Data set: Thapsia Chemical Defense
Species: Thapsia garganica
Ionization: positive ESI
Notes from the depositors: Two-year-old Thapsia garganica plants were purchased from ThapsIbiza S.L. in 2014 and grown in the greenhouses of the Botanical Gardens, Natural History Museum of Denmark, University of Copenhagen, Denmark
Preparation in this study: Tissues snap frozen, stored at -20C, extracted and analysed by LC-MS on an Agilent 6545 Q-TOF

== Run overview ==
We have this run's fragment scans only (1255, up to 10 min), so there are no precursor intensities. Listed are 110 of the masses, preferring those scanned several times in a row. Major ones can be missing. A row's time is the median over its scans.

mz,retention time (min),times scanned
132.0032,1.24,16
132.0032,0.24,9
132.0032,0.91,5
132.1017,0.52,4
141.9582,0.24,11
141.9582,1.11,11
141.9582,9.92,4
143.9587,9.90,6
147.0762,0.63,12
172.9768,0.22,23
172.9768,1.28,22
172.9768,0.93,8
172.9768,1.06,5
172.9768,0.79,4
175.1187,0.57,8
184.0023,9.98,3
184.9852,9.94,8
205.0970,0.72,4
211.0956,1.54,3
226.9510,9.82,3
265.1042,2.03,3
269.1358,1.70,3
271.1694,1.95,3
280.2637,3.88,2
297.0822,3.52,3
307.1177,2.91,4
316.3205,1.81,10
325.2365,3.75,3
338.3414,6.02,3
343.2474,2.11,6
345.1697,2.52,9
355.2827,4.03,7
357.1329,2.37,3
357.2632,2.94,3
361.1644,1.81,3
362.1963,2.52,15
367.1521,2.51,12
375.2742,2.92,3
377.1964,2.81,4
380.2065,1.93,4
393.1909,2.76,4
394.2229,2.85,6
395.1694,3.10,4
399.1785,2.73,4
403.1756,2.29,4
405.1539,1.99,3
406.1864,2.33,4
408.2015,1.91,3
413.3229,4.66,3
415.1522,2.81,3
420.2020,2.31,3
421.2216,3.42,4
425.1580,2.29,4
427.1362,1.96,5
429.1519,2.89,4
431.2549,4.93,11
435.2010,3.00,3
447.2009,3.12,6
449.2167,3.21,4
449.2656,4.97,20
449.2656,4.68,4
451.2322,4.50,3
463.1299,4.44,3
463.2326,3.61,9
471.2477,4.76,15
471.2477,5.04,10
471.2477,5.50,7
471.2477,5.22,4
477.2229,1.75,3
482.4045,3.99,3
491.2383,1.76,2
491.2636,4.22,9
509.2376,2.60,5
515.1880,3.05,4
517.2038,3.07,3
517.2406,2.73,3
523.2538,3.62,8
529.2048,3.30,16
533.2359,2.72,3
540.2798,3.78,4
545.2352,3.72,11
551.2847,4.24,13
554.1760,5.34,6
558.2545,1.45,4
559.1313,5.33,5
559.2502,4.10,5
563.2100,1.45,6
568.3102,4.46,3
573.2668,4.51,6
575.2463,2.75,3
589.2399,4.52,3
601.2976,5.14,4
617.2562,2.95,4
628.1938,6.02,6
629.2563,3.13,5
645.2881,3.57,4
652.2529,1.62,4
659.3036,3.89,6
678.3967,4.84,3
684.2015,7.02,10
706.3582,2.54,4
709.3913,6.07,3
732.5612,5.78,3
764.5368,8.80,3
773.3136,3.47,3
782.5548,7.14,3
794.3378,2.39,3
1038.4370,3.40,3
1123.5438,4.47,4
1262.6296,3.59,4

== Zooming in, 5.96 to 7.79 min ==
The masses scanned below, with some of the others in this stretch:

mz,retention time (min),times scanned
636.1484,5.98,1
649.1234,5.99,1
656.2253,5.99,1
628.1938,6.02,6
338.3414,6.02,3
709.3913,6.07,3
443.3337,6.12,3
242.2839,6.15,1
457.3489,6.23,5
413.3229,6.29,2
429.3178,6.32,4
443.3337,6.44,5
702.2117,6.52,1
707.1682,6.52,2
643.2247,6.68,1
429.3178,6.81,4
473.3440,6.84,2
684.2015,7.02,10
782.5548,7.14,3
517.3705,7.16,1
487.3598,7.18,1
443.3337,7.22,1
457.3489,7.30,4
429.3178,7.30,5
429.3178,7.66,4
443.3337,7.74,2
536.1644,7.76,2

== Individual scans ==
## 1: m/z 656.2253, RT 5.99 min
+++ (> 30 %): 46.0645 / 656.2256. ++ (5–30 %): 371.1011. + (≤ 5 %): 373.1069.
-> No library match. Candidate ion formulas, none certain: C40H34NO8+ 0.12. Low-mass fragments fit 46.0645 C2H8N+.

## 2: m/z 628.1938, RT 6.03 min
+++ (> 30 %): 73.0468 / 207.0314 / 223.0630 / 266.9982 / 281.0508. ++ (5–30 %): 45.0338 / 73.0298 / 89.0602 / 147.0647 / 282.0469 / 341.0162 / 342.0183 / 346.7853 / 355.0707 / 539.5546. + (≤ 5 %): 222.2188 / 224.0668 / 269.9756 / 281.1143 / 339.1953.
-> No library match. Formula: undetermined. Low-mass fragments fit 89.0602 C4H9O2+, 45.0338 C2H5O+.

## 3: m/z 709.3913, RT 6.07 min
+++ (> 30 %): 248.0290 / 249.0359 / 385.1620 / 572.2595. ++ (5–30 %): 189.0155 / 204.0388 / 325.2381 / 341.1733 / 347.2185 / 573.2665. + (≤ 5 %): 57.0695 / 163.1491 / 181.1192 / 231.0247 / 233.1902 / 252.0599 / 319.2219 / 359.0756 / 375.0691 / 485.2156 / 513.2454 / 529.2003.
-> Fragments: 325.2381 C19H33O4+, 249.0359 C10H10NaO6+, 189.0155 C8H6NaO4+. Ion formula probably C39H58NaO10+. Confidence 0.51.

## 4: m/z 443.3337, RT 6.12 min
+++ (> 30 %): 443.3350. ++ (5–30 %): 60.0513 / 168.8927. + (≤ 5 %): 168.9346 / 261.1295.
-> Ion formula probably C23H48NaO6+. This scan alone may not settle the call.

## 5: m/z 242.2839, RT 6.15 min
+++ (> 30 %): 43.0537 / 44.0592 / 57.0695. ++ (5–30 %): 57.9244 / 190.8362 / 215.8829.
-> Assigned ions: 57.0695 C4H9+, 43.0537 C3H7+. Composition C16H36N+; not identified further. Confidence 1.00. Likely class: Organonitrogen compounds.

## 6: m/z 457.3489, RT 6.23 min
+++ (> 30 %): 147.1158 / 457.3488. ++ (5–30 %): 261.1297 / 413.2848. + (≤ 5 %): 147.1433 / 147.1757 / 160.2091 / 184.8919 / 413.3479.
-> Tentatively CCCCCCCCCCCCCCOCCOCCOCCOCCOCCO or a related isomer (C24H50O6, [M+Na]+). This scan alone may not settle the call. Confidence 0.60.

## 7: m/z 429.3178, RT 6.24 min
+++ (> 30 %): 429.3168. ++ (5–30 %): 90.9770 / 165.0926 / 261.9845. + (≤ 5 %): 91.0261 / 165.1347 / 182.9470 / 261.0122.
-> Ion formula probably C22H46NaO6+. This scan alone may not settle the call.

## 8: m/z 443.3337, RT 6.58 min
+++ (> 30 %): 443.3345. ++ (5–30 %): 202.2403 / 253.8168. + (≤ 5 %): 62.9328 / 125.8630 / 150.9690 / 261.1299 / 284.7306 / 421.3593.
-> Ion formula probably C23H48NaO6+. This scan alone may not settle the call.

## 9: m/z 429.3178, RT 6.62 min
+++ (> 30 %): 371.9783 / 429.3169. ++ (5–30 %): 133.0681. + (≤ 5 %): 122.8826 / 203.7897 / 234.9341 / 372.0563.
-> Ion formula probably C22H46NaO6+. This scan alone may not settle the call.

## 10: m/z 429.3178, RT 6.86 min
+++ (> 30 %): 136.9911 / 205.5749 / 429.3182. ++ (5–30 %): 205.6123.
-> Ion formula probably C22H46NaO6+. This scan alone may not settle the call.

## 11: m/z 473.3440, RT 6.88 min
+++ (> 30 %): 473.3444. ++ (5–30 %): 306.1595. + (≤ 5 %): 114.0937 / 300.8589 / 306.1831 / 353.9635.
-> Ion formula probably C24H50NaO7+. This scan alone may not settle the call.

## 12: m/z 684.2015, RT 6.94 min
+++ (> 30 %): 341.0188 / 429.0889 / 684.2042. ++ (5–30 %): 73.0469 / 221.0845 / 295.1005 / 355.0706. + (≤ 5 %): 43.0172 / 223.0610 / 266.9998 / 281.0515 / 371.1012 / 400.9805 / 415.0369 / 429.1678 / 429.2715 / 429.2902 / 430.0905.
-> Likely siloxane background ion. Confidence 0.95.

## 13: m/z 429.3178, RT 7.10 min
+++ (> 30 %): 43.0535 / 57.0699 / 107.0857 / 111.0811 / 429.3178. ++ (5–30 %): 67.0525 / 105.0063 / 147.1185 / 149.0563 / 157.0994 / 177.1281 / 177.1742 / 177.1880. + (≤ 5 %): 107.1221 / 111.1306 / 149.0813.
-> Ion formula probably C22H46NaO6+. This scan alone may not settle the call. Confidence 0.72.

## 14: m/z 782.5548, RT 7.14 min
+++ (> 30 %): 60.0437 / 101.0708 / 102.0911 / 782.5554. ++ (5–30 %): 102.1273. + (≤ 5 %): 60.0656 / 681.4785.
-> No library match. Formula: undetermined. Low-mass fragments fit 102.1273 C6H16N+, 101.0708 C4H9N2O+, 60.0437 C2H6NO+.

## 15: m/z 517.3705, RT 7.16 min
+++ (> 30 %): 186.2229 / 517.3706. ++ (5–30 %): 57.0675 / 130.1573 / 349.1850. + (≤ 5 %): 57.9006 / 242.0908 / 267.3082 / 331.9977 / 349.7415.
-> Ion formula probably C26H54NaO8+. Another ion of the same compound would help confirm this.

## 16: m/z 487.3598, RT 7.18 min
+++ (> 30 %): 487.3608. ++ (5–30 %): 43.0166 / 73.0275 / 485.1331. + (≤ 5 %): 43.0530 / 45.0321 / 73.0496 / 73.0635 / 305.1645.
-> Ion C25H52NaO7+, likely [M+Na]+ of C25H52O7; structure open. This scan alone may not settle the call. Confidence 0.72.
Structure candidates for C25H52O7 [M+Na]+, most likely first: CCCCCCCCCCCCCOCCOCCOCCOCCOCCOCCO, p=38%; CC(C)CCCCCCCCCCOCCOCCOCCOCCOCCOCCO, p=4%; something else, p=58%

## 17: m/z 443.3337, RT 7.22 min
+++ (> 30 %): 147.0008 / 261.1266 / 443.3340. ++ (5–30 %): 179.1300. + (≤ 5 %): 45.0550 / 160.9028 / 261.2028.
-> Ion formula probably C23H48NaO6+. This scan alone may not settle the call.

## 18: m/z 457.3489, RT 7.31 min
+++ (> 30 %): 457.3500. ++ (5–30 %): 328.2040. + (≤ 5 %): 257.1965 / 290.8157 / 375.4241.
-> Ion formula probably C24H50NaO6+. This scan alone may not settle the call.

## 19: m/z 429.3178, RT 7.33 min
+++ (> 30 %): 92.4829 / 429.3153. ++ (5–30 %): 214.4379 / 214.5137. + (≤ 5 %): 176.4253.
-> Ion formula probably C22H46NaO6+. This scan alone may not settle the call.

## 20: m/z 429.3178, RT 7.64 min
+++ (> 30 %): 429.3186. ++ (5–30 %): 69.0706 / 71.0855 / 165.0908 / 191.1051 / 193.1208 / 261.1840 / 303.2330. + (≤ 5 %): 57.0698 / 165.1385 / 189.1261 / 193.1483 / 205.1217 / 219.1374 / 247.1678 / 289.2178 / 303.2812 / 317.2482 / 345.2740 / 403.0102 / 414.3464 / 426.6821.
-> Ion C22H46NaO6+, likely [M+Na]+ of C22H46O6; structure open. Confidence 0.83. Likely class: Organooxygen compounds. This scan alone may not settle the call.
Structure candidates for C22H46O6 [M+Na]+, most likely first: Laureth-5, CCCCCCCCCCCCOCCOCCOCCOCCOCCO, p=18%; CCCCCCCCCCC(C)OCCOCCOCCOCCOCCO, p=8%; CCCCCCCCC(C)CCOCCOCCOCCOCCOCCO, p=4%; something else, p=70%

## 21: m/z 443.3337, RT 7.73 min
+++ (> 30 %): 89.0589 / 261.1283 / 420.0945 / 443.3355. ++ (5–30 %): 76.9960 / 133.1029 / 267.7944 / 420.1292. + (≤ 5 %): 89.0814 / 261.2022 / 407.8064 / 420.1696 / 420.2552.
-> Ion formula probably C23H48NaO6+. This scan alone may not settle the call.

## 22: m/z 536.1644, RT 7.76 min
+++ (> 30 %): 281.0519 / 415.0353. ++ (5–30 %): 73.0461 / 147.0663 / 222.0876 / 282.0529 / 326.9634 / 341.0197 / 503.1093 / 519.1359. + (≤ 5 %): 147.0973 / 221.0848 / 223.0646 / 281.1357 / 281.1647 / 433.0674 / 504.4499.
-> Likely siloxane background ion. Confidence 0.95.

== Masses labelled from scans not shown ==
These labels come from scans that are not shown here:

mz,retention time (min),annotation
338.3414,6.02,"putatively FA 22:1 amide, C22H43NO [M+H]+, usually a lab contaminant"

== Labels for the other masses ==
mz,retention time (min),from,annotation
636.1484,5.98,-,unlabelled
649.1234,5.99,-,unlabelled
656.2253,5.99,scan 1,unlabelled
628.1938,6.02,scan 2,unlabelled
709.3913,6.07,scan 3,tentatively C39H58NaO10+
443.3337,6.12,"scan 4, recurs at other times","tentatively C23H48NaO6+ (perhaps background, or a peak's tail)"
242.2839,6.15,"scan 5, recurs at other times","C16H36N+ (perhaps background, or a peak's tail)"
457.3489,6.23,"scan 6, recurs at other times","tentatively CCCCCCCCCCCCCCOCCOCCOCCOCCOCCO or an isomer, C24H50O6 [M+Na]+, usually a lab contaminant (perhaps background, or a peak's tail)"
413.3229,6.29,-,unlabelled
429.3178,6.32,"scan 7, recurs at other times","tentatively C22H46NaO6+ (perhaps background, or a peak's tail)"
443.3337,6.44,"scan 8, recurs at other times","tentatively C23H48NaO6+ (perhaps background, or a peak's tail)"
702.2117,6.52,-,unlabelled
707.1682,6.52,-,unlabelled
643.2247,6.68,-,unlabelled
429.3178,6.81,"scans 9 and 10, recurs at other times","tentatively C22H46NaO6+ (perhaps background, or a peak's tail)"
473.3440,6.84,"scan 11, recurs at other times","tentatively C24H50NaO7+ (perhaps background, or a peak's tail)"
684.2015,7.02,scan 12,probably a siloxane background ion
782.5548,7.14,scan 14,unlabelled
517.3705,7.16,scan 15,tentatively C26H54NaO8+
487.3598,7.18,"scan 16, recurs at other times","probably C25H52O7 [M+Na]+ (perhaps background, or a peak's tail)"
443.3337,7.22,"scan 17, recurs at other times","tentatively C23H48NaO6+ (perhaps background, or a peak's tail)"
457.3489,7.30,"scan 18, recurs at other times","tentatively C24H50NaO6+ (perhaps background, or a peak's tail)"
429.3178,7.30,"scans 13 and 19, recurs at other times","tentatively C22H46NaO6+ (perhaps background, or a peak's tail)"
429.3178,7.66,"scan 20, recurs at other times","probably C22H46O6 [M+Na]+ (perhaps background, or a peak's tail)"
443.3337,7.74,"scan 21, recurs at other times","tentatively C23H48NaO6+ (perhaps background, or a peak's tail)"
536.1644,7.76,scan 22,probably a siloxane background ion